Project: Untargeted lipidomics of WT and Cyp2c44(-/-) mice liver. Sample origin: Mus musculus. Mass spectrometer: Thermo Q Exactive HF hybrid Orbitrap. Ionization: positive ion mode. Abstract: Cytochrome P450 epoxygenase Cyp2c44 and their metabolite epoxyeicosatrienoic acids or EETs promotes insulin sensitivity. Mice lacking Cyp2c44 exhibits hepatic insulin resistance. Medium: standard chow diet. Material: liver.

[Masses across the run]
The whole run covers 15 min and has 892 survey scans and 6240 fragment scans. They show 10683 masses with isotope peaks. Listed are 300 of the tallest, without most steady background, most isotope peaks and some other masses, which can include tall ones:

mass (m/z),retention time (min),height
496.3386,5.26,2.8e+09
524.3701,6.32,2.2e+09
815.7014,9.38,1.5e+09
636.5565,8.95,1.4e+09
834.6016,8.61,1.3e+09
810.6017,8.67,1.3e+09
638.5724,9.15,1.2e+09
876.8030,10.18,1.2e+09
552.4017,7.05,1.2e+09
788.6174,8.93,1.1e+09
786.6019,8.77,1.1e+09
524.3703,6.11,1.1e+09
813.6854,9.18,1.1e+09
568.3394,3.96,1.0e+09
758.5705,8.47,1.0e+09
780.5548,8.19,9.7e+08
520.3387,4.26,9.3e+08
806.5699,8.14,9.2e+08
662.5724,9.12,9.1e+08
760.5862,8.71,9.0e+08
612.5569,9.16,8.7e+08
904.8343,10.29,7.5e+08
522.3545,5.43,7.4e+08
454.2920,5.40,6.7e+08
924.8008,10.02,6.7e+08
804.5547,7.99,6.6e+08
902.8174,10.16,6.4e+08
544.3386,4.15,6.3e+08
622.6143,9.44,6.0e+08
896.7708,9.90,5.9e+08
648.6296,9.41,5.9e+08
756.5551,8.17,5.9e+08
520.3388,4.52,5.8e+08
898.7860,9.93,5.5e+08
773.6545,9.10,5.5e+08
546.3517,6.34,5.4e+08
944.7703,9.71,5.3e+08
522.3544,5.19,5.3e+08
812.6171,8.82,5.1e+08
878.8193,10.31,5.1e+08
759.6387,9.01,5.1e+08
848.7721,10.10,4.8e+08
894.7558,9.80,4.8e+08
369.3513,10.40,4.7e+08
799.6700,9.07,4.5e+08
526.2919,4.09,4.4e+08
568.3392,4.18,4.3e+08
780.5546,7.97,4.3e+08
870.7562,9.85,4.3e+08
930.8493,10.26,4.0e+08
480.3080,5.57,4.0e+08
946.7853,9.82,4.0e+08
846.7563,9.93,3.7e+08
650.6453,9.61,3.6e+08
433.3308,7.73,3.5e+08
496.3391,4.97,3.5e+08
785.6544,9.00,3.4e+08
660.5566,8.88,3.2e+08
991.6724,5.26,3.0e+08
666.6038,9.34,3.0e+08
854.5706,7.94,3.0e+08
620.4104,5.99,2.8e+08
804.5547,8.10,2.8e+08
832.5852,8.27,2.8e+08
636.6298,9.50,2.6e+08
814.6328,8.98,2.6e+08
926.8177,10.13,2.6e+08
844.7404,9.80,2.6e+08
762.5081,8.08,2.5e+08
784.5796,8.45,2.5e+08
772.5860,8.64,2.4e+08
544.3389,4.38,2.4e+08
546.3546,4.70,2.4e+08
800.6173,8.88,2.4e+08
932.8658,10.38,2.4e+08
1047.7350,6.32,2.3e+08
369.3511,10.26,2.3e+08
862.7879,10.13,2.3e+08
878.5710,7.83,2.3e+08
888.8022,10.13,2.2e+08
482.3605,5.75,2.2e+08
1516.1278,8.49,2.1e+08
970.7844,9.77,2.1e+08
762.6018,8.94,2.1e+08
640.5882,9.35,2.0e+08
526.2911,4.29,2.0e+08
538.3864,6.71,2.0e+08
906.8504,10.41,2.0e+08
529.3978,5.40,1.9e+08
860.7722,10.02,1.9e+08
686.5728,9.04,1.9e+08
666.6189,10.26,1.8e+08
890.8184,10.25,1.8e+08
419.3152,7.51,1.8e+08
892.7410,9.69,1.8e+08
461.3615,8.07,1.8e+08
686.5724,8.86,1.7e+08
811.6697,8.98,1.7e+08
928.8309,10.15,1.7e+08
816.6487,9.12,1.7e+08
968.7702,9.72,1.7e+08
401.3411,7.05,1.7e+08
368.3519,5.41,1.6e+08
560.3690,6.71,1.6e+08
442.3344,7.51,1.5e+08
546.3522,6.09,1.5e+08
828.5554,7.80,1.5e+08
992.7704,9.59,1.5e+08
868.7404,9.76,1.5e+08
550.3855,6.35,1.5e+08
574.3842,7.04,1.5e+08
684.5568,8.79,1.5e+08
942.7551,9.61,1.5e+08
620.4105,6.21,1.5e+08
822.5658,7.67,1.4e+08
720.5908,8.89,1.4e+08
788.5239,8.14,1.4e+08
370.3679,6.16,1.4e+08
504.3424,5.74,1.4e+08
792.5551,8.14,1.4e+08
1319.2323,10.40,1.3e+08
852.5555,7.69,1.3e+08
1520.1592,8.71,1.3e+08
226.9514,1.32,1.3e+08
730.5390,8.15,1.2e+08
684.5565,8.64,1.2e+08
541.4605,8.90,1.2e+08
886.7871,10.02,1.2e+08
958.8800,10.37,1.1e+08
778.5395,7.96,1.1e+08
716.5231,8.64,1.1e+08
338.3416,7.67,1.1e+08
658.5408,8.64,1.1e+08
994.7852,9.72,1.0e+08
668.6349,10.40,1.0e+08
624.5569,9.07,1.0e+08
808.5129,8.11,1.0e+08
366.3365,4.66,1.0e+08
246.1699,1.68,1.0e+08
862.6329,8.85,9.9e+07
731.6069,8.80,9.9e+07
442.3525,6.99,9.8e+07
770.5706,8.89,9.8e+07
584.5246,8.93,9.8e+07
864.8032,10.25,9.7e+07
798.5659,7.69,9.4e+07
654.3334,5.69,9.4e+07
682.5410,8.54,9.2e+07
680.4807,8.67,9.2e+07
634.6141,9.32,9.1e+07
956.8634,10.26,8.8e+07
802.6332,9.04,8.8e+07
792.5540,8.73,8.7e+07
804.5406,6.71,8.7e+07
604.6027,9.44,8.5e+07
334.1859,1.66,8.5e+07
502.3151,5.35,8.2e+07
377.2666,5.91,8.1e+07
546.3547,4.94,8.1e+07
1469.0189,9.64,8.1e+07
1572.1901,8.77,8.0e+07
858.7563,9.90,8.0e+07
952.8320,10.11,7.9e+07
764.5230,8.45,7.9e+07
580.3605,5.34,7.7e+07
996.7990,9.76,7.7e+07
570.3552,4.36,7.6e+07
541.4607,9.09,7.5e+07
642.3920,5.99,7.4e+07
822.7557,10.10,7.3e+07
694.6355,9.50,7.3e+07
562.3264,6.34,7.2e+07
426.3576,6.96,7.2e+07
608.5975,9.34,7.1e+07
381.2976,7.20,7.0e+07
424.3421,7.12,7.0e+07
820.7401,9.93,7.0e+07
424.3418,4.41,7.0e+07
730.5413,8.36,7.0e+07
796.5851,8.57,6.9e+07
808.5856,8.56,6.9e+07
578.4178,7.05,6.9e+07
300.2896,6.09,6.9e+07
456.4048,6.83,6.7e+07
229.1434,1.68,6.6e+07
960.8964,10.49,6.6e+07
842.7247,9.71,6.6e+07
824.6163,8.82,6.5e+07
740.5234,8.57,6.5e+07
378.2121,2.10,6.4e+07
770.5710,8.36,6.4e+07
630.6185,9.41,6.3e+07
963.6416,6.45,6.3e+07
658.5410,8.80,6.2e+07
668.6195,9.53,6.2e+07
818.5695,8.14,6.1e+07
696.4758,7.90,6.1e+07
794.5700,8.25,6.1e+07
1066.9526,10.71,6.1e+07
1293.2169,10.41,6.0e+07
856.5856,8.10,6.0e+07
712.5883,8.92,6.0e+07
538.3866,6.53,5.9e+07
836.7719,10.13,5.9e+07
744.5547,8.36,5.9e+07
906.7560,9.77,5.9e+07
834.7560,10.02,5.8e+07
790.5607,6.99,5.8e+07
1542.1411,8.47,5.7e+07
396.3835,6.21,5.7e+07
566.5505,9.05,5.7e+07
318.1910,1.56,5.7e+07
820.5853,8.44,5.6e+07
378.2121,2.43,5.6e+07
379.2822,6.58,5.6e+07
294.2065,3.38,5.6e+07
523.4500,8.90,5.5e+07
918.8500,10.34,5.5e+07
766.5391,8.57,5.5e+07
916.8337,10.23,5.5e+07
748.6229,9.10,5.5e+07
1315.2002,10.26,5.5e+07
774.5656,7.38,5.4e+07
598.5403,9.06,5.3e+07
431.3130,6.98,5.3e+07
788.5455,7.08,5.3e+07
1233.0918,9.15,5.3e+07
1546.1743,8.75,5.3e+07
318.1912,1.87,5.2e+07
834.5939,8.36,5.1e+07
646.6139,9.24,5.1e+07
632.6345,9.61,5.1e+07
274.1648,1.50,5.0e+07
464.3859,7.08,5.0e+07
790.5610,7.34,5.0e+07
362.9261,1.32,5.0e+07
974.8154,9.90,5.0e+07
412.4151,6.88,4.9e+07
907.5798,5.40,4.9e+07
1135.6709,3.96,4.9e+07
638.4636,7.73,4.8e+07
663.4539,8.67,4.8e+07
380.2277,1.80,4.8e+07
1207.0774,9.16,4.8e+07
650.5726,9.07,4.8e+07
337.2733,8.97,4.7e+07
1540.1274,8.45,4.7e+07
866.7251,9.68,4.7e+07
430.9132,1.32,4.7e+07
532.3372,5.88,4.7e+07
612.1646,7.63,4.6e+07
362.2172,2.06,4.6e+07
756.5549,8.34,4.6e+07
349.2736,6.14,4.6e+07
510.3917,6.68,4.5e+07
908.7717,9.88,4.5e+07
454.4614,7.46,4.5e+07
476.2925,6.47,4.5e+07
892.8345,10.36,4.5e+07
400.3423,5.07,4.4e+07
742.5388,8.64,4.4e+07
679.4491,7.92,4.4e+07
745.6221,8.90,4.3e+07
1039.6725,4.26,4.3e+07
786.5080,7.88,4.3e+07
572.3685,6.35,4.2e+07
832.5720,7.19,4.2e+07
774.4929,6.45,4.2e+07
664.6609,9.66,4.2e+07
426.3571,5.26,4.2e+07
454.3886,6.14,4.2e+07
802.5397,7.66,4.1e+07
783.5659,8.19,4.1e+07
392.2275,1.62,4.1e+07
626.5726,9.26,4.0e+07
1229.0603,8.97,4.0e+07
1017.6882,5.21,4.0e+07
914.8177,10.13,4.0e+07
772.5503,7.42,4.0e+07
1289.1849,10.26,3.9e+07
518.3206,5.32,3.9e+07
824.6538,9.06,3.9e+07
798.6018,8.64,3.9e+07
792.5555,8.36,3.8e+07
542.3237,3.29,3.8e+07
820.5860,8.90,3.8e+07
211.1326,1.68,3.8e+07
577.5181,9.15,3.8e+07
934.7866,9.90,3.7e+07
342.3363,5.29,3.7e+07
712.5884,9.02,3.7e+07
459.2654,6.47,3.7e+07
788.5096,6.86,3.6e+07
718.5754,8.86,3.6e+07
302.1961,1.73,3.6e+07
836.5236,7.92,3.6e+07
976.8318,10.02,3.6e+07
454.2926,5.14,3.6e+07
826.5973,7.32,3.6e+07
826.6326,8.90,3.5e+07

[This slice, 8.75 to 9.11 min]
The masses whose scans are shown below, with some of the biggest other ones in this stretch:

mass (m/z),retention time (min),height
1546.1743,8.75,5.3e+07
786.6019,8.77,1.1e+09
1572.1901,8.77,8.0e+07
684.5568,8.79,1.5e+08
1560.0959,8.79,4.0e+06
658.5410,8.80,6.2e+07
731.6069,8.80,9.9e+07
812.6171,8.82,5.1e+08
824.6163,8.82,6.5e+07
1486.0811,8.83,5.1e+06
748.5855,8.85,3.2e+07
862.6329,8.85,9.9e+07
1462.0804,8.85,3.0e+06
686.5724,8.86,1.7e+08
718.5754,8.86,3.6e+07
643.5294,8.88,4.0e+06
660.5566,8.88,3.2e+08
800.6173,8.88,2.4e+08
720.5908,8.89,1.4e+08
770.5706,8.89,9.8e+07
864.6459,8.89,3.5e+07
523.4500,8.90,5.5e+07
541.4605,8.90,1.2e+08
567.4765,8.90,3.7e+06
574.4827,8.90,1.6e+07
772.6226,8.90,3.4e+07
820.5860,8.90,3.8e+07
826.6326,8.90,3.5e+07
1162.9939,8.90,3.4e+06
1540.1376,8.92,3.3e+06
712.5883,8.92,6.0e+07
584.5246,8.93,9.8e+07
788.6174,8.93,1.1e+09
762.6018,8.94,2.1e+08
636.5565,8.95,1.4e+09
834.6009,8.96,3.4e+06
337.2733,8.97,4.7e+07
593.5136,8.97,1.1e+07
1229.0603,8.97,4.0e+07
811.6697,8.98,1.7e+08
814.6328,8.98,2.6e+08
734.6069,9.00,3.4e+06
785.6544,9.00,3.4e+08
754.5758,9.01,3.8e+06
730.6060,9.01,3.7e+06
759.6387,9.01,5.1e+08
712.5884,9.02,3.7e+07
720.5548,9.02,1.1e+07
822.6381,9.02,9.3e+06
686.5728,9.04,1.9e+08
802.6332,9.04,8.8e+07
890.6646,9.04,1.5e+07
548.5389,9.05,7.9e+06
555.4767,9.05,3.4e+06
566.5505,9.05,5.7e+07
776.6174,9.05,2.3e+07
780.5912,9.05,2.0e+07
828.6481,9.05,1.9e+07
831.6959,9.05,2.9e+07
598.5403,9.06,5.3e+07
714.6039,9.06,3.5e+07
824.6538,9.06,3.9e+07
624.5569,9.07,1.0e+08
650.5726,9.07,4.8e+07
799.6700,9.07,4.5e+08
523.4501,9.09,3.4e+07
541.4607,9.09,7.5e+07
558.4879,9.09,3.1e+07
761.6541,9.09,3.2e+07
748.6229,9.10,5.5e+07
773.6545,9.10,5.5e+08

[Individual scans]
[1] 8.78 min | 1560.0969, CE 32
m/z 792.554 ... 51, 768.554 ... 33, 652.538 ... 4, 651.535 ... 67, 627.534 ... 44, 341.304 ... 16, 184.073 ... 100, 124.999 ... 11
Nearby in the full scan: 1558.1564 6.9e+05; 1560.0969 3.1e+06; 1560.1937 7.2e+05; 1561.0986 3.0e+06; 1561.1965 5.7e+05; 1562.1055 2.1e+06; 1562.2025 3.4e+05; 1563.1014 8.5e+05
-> Tentative composition C88H157N2O16P2+. Another ion of the same compound would help confirm this. Much of the strong signal is not assigned to this ion.

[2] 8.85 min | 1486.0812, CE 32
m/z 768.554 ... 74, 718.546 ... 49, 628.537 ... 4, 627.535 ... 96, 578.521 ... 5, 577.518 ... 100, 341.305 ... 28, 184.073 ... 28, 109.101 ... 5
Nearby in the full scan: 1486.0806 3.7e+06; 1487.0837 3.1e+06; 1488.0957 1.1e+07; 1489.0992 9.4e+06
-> Ion formula C80H156N2NaO16P2+; adduct and structure open. Another ion of the same compound would help confirm this. Much of the strong signal is not assigned to this ion.

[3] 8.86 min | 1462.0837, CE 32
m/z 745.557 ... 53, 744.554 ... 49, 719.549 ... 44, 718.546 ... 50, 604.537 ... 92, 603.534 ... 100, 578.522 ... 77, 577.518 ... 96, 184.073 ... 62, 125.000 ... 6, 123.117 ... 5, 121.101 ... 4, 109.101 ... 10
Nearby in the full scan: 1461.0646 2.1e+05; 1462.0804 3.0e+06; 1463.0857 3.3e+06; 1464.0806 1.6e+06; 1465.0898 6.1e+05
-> Ion formula C78H156N2NaO16P2+; adduct and structure open. Another ion of the same compound would help confirm this. Much of the strong signal is not assigned to this ion.

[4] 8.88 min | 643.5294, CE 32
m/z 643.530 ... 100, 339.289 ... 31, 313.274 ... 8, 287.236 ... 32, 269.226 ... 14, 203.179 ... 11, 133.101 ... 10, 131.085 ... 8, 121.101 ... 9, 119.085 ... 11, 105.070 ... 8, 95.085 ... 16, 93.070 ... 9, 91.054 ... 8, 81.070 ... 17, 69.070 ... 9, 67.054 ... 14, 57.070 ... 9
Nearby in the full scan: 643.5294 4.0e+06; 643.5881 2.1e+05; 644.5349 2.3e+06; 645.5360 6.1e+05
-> Tentative composition C41H71O5+.
Peaks:
- 643.530: C41H71O5+ precursor
- 339.289: C21H39O3+
- 313.274: C19H37O3+
- 287.236: C20H31O+
- 269.226: C20H29+
- 203.179: C15H23+
- 133.101: C10H13+
- 131.085: C10H11+
- 119.085: C9H11+
- 105.070: C8H9+
- 95.085: C7H11+
- 93.070: C7H9+
- 91.054: C7H7+
- 81.070: C6H9+
- 69.070: C5H9+
- 67.054: C5H7+
- 57.070: C4H9+

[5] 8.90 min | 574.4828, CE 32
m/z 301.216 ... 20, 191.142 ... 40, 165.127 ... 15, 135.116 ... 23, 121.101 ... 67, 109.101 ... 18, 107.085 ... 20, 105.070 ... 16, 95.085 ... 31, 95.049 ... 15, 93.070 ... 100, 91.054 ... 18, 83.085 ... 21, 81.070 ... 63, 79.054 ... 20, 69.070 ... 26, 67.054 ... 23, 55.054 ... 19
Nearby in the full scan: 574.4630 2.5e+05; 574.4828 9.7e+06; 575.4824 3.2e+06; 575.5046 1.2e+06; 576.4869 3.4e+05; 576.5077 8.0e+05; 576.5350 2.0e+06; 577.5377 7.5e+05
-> Tentative composition C36H64NO4+.
Peaks:
- 301.216: C20H29O2+
- 191.142: C13H19O+
- 165.127: C11H17O+
- 135.116: C10H15+
- 109.101: C8H13+
- 107.085: C8H11+
- 105.070: C8H9+
- 95.085: C7H11+
- 95.049: C6H7O+
- 93.070: C7H9+
- 91.054: C7H7+
- 83.085: C6H11+
- 81.070: C6H9+
- 79.054: C6H7+
- 69.070: C5H9+
- 67.054: C5H7+
- 55.054: C4H7+

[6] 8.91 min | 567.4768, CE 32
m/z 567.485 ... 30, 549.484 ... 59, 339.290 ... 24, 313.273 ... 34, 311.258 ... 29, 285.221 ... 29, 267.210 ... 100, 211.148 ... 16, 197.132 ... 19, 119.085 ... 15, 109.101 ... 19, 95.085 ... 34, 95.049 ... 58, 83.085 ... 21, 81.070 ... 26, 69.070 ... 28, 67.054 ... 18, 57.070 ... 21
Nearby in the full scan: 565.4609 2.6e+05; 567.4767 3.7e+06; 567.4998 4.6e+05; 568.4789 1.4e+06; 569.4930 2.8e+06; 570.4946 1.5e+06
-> Small ions: 119.085 C9H11+, 109.101 C8H13+, 95.085 C7H11+, 83.085 C6H11+, 81.070 C6H9+, 69.070 C5H9+, 67.054 C5H7+, 57.070 C4H9+.

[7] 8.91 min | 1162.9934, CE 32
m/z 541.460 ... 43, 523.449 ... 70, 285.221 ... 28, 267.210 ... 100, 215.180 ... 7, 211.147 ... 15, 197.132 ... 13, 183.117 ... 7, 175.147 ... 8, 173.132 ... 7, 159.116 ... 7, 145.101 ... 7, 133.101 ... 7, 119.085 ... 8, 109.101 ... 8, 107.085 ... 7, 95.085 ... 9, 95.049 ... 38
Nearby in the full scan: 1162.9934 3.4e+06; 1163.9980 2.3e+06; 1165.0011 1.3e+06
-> Small ions: 173.132 C13H17+, 159.116 C12H15+, 145.101 C11H13+, 133.101 C10H13+, 119.085 C9H11+, 109.101 C8H13+, 107.085 C8H11+, 95.085 C7H11+.

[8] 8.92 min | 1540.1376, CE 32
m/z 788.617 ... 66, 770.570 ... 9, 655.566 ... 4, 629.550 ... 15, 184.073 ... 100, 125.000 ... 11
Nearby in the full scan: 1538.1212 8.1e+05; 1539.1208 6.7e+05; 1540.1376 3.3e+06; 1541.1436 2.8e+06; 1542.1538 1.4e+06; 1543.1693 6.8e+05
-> Probably PE 38:3, C43H80NO8P, as [2M+H]+. Another ion of the same compound would help confirm this.
Peaks:
- 184.073: C5H15NO4P+
- 125.000: C2H6O4P+

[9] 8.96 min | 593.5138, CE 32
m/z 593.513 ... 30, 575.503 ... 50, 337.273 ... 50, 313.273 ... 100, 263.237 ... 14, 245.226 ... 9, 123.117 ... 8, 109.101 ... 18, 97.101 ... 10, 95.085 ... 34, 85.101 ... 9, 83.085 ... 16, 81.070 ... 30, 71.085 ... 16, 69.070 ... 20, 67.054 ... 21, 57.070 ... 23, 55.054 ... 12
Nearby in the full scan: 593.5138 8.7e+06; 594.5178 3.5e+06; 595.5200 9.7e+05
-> C37H69O5+; most likely C37H68O5 as [M+H]+. No structure assigned. Likely class: Glycerolipids.
Peaks:
- 593.513: C37H69O5+ precursor
- 575.503: C37H67O4+ loss of H2O
- 337.273: C21H37O3+
- 313.273: C19H37O3+
- 263.237: C18H31O+
- 245.226: C18H29+
- 109.101: C8H13+
- 97.101: C7H13+
- 95.085: C7H11+
- 85.101: C6H13+
- 83.085: C6H11+
- 81.070: C6H9+
- 71.085: C5H11+
- 69.070: C5H9+
- 67.054: C5H7+
- 57.070: C4H9+
- 55.054: C4H7+

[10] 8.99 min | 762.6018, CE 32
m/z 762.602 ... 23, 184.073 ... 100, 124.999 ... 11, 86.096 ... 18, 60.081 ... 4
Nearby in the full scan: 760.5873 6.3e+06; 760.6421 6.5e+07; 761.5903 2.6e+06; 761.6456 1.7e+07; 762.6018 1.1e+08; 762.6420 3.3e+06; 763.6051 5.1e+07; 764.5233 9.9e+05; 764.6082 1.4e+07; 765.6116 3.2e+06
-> [M+H]+ of PC 34:0, C42H84NO8P (rule-based lipid annotation).
Peaks:
- 762.602: C42H85NO8P+ precursor
- 184.073: C5H15NO4P+
- 124.999: C2H6O4P+
- 86.096: C5H12N+
- 60.081: C3H10N+

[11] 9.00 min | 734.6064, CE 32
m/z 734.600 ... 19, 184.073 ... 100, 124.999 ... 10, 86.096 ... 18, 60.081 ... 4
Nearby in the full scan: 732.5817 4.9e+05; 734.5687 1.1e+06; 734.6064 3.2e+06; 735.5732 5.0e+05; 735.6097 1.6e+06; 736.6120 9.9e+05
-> Level 3: PC O-33:0 | C41H84NO7P | [M+H]+. Only the total of carbons and double bonds is known.
Peaks:
- 734.600: C41H85NO7P+ precursor
- 184.073: C5H15NO4P+
- 124.999: C2H6O4P+
- 86.096: C5H12N+
- 60.081: C3H10N+

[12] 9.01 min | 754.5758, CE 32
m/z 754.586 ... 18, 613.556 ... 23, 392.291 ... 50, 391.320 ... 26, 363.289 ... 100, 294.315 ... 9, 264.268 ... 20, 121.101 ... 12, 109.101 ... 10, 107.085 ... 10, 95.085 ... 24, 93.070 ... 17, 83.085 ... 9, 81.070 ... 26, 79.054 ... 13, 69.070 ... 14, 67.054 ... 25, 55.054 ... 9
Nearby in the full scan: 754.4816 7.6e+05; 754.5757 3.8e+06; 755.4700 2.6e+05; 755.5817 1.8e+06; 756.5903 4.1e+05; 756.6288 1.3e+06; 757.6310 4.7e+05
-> C43H81NO7P+; most likely C43H80NO7P as [M+H]+. No structure assigned. Likely class: Glycerophospholipids.
Peaks:
- 613.556: C41H73O3+ loss of C2H8NO4P
- 392.291: C20H43NO4P+
- 391.320: C25H43O3+
- 363.289: C23H39O3+
- 294.315: C20H40N+
- 264.268: C18H34N+
- 109.101: C8H13+
- 107.085: C8H11+
- 95.085: C7H11+
- 93.070: C7H9+
- 83.085: C6H11+
- 81.070: C6H9+
- 79.054: C6H7+
- 69.070: C5H9+
- 67.054: C5H7+
- 55.054: C4H7+

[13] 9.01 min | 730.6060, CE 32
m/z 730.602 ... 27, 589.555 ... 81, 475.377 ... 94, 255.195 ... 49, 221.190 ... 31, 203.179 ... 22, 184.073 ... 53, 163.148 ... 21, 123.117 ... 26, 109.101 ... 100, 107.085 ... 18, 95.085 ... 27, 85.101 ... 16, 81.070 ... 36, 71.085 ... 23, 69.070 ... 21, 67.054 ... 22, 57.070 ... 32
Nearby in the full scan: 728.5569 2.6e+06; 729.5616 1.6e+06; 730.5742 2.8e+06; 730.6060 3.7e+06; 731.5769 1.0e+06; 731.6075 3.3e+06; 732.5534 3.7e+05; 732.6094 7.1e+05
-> Small ions: 163.148 C12H19+, 109.101 C8H13+, 107.085 C8H11+, 95.085 C7H11+, 85.101 C6H13+, 81.070 C6H9+, 71.085 C5H11+, 69.070 C5H9+, 67.054 C5H7+, 57.070 C4H9+.

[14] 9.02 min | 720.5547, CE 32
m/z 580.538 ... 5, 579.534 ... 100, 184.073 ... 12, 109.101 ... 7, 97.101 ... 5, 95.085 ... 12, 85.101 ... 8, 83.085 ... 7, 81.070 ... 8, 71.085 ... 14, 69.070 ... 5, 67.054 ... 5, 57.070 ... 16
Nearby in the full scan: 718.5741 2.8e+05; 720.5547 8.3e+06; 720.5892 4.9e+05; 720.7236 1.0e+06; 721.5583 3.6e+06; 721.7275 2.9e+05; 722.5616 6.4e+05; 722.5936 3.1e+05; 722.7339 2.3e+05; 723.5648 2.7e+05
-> Ion formula C39H79NO8P+; adduct and structure open. Likely class: Glycerophospholipids.
Peaks:
- 579.534: C37H71O4+ loss of C2H8NO4P
- 184.073: C5H15NO4P+
- 109.101: C8H13+
- 97.101: C7H13+
- 95.085: C7H11+
- 85.101: C6H13+
- 83.085: C6H11+
- 81.070: C6H9+
- 71.085: C5H11+
- 69.070: C5H9+
- 67.054: C5H7+
- 57.070: C4H9+

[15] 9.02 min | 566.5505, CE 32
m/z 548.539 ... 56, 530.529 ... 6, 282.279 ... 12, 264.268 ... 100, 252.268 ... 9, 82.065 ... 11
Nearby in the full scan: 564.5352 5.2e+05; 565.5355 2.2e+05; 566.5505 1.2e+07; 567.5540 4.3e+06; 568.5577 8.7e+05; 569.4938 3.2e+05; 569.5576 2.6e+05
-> ceramide; Cer 18:1;O2/18:0; C36H71NO3; [M+H]+.
Peaks:
- 548.539: C36H70NO2+ loss of H2O
- 530.529: C36H68NO+ loss of 2 H2O
- 282.279: C18H36NO+
- 264.268: C18H34N+
- 252.268: C17H34N+
- 82.065: C5H8N+

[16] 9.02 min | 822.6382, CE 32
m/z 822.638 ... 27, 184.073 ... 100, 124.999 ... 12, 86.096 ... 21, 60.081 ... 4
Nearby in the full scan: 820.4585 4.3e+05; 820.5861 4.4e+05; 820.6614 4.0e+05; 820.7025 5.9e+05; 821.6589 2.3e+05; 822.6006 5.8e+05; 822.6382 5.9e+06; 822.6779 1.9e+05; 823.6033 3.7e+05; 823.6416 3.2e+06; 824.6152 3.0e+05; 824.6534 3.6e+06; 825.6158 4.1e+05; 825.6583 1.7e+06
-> Level 3: PC O-40:5 | C48H88NO7P | [M+H]+. Only the total of carbons and double bonds is known.
Peaks:
- 822.638: C48H89NO7P+ precursor
- 184.073: C5H15NO4P+
- 124.999: C2H6O4P+
- 86.096: C5H12N+
- 60.081: C3H10N+

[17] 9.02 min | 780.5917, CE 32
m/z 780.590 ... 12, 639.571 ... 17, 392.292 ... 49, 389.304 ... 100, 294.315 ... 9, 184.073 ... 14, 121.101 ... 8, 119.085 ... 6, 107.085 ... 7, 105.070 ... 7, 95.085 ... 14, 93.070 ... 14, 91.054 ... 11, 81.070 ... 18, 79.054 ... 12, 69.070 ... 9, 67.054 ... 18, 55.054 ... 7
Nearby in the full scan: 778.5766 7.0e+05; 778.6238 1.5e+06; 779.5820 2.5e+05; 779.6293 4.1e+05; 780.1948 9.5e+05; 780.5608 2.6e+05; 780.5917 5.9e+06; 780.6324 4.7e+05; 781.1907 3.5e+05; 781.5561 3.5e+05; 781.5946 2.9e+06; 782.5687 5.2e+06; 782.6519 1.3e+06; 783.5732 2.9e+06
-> Ion formula C45H83NO7P+; adduct and structure open. Likely class: Glycerophospholipids.
Peaks:
- 780.590: C45H83NO7P+ precursor
- 639.571: C43H75O3+ loss of C2H8NO4P
- 392.292: C20H43NO4P+
- 389.304: C25H41O3+
- 294.315: C20H40N+
- 184.073: C5H15NO4P+
- 119.085: C9H11+
- 107.085: C8H11+
- 105.070: C8H9+
- 95.085: C7H11+
- 93.070: C7H9+
- 91.054: C7H7+
- 81.070: C6H9+
- 79.054: C6H7+
- 69.070: C5H9+
- 67.054: C5H7+
- 55.054: C4H7+

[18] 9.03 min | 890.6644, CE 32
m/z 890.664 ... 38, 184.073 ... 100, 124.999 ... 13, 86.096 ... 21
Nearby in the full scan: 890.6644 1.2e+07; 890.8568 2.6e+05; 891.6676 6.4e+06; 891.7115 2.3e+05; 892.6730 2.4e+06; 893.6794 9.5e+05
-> phosphatidylcholine; PC 44:6; C52H92NO8P; [M+H]+.
Peaks:
- 890.664: C52H93NO8P+ precursor
- 184.073: C5H15NO4P+
- 124.999: C2H6O4P+
- 86.096: C5H12N+

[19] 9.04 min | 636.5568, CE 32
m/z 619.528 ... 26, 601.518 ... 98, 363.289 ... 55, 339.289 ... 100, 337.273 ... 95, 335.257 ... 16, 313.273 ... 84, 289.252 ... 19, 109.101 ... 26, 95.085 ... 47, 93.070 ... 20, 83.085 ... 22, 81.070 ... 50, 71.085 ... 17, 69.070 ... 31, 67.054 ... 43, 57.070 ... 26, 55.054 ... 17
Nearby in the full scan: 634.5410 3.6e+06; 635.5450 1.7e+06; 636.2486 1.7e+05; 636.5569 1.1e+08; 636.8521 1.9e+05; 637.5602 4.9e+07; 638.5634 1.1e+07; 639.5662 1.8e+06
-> Fragments are those of a diacylglycerol. Mass fits DG 36:3, C39H70O5, as [M+NH4]+.
Peaks:
- 619.528: C39H71O5+ loss of NH3
- 601.518: C39H69O4+ loss of H2O + NH3
- 363.289: C23H39O3+
- 339.289: C21H39O3+
- 337.273: C21H37O3+
- 335.257: C21H35O3+
- 313.273: C19H37O3+
- 289.252: C20H33O+
- 109.101: C8H13+
- 95.085: C7H11+
- 93.070: C7H9+
- 83.085: C6H11+
- 81.070: C6H9+
- 71.085: C5H11+
- 69.070: C5H9+
- 67.054: C5H7+
- 57.070: C4H9+
- 55.054: C4H7+

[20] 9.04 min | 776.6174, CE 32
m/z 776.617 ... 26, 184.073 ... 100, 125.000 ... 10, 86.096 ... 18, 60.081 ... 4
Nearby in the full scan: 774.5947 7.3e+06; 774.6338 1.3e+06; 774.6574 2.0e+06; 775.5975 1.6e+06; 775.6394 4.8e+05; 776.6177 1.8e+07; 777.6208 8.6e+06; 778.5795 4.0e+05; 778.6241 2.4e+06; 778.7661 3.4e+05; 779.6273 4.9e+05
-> phosphatidylcholine; PC 35:0; C43H86NO8P; [M+H]+.
Peaks:
- 776.617: C43H87NO8P+ precursor
- 184.073: C5H15NO4P+
- 125.000: C2H6O4P+
- 86.096: C5H12N+
- 60.081: C3H10N+

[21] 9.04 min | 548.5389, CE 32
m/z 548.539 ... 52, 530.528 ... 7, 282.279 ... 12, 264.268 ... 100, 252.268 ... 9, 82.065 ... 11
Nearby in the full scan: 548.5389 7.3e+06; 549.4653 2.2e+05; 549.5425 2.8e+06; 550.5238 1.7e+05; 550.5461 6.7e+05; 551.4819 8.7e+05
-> Appears at about the same time as scan 15, and together they fit one molecule, C36H71NO3, as [M+H]+ there and [M+H-H2O]+ here. So this ion is probably C36H70NO2+.
Peaks:
- 548.539: C36H70NO2+ precursor
- 530.528: C36H68NO+ loss of H2O
- 282.279: C18H36NO+
- 264.268: C18H34N+
- 252.268: C17H34N+
- 82.065: C5H8N+

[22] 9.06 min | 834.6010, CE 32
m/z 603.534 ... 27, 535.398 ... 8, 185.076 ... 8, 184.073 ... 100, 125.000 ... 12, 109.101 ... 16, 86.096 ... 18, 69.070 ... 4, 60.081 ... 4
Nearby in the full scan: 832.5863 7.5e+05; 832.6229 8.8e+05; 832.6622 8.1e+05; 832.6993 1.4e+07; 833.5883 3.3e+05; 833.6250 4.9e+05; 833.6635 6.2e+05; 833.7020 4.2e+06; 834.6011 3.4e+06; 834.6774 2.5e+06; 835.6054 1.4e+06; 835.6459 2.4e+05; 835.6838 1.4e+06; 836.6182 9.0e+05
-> [M+H]+ of PC 40:6, C48H84NO8P (rule-based lipid annotation).
Peaks:
- 603.534: C39H71O4+
- 184.073: C5H15NO4P+
- 125.000: C2H6O4P+
- 109.101: C8H13+
- 86.096: C5H12N+
- 69.070: C5H9+
- 60.081: C3H10N+

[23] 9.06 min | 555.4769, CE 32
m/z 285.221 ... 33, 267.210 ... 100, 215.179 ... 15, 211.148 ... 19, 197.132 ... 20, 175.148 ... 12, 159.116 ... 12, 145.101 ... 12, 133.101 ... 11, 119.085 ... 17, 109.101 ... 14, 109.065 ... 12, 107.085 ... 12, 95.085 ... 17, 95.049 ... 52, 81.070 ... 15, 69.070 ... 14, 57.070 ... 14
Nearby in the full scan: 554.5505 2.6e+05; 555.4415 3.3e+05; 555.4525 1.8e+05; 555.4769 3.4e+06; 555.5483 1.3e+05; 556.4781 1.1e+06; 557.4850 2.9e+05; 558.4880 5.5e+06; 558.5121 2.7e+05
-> Tentative composition C37H63O3+.
Peaks:
- 285.221: C20H29O+
- 267.210: C20H27+
- 215.179: C16H23+
- 211.148: C16H19+
- 197.132: C15H17+
- 175.148: C13H19+
- 159.116: C12H15+
- 145.101: C11H13+
- 133.101: C10H13+
- 119.085: C9H11+
- 109.101: C8H13+
- 109.065: C7H9O+
- 107.085: C8H11+
- 95.085: C7H11+
- 95.049: C6H7O+
- 81.070: C6H9+
- 69.070: C5H9+
- 57.070: C4H9+

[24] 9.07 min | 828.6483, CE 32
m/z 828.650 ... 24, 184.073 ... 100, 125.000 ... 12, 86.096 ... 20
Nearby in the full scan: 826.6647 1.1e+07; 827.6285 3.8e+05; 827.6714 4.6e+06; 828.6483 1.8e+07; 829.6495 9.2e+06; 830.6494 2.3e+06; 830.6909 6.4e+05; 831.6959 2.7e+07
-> Ion formula C47H91NO8P+; adduct and structure open. Likely class: Glycerophospholipids.
Peaks:
- 828.650: C47H91NO8P+ precursor
- 184.073: C5H15NO4P+
- 125.000: C2H6O4P+
- 86.096: C5H12N+

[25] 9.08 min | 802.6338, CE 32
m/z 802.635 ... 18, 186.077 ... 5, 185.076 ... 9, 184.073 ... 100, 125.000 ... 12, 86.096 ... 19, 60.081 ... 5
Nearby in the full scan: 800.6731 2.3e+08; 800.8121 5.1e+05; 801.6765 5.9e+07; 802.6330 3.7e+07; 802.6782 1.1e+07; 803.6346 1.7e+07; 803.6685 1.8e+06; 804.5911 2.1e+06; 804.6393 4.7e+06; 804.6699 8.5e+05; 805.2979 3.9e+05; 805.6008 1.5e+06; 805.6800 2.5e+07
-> Level 3: PC 37:1 | C45H88NO8P | [M+H]+. Only the total of carbons and double bonds is known.
Peaks:
- 802.635: C45H89NO8P+ precursor
- 184.073: C5H15NO4P+
- 125.000: C2H6O4P+
- 86.096: C5H12N+
- 60.081: C3H10N+

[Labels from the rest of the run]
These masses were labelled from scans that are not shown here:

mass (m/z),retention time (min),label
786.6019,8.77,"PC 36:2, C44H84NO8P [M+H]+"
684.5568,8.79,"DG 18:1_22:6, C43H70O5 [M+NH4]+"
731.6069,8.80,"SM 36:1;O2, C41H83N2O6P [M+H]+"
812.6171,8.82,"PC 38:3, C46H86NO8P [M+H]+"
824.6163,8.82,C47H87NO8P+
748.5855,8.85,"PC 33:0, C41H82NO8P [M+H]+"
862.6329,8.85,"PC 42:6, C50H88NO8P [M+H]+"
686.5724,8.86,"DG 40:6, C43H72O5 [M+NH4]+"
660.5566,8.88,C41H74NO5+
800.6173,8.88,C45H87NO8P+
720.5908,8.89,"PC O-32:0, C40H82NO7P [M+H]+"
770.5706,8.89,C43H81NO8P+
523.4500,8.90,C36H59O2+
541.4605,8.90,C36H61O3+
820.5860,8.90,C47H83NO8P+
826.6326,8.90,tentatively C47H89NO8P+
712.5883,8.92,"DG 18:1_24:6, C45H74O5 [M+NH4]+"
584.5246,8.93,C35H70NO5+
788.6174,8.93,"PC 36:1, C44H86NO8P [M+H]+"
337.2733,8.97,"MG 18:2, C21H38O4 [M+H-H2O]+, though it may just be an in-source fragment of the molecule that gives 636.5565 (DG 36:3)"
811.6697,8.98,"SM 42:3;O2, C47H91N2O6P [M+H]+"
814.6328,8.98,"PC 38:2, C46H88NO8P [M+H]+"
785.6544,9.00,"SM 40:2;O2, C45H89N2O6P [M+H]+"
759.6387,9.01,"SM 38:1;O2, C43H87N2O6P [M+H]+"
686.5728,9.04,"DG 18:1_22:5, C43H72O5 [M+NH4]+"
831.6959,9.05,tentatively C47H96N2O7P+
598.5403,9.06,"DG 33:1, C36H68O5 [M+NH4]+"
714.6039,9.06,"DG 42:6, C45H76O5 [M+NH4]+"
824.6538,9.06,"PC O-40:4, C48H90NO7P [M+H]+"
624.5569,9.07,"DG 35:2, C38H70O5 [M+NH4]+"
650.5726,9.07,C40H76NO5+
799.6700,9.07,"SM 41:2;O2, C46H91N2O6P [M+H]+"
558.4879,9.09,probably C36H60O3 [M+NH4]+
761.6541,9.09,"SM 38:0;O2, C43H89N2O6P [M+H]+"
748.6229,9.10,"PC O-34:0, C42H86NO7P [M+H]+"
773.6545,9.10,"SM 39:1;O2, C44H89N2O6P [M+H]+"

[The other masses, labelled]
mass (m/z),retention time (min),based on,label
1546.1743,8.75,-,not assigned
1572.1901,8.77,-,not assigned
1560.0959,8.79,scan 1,tentatively C88H157N2O16P2+ (the spectrum may be mixed)
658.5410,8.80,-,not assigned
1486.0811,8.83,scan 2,probably C80H156N2NaO16P2+ (the spectrum may be mixed)
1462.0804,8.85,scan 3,probably C78H156N2NaO16P2+ (the spectrum may be mixed)
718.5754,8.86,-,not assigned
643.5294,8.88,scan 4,tentatively C41H71O5+
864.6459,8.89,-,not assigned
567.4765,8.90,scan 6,not assigned
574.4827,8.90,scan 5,tentatively C36H64NO4+
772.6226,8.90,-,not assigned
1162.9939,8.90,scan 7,not assigned
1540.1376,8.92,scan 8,"likely PE 38:3, C43H80NO8P [2M+H]+"
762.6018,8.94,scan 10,"PC 34:0, C42H84NO8P [M+H]+"
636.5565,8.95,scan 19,"DG 36:3, C39H70O5 [M+NH4]+"
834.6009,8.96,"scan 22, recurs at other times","PC 40:6, C48H84NO8P [M+H]+ (perhaps background, or a peak's tail)"
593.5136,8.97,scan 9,probably C37H68O5 [M+H]+
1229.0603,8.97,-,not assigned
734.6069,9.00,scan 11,"PC O-33:0, C41H84NO7P [M+H]+"
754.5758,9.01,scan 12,probably C43H80NO7P [M+H]+
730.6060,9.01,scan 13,not assigned
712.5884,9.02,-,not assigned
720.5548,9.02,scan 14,C39H79NO8P+
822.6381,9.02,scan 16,"PC O-40:5, C48H88NO7P [M+H]+"
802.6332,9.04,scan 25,"PC 37:1, C45H88NO8P [M+H]+"
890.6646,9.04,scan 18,"PC 44:6, C52H92NO8P [M+H]+"
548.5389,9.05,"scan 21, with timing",probably [M+H-H2O]+ of the molecule that gives 566.5505 (Cer 18:1;O2/18:0)
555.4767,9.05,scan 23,tentatively C37H63O3+
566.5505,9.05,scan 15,"Cer 18:1;O2/18:0, C36H71NO3 [M+H]+"
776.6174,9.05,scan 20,"PC 35:0, C43H86NO8P [M+H]+"
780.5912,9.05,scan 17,C45H83NO7P+
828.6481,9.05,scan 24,C47H91NO8P+
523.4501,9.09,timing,probably [M+H-H2O]+ of the molecule that gives 558.4879 (C36H60O3)
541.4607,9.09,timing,probably [M+H]+ of the molecule that gives 558.4879 (C36H60O3)

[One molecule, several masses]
- At 9.05 min, 2 masses probably come from one molecule, Cer 18:1;O2/18:0 (C36H71NO3): 566.5505 [M+H]+ and 548.5389 [M+H-H2O]+.
- At 9.09 min, 3 masses probably come from one molecule, C36H60O3: 558.4879 [M+NH4]+, 541.4607 [M+H]+ and 523.4501 [M+H-H2O]+.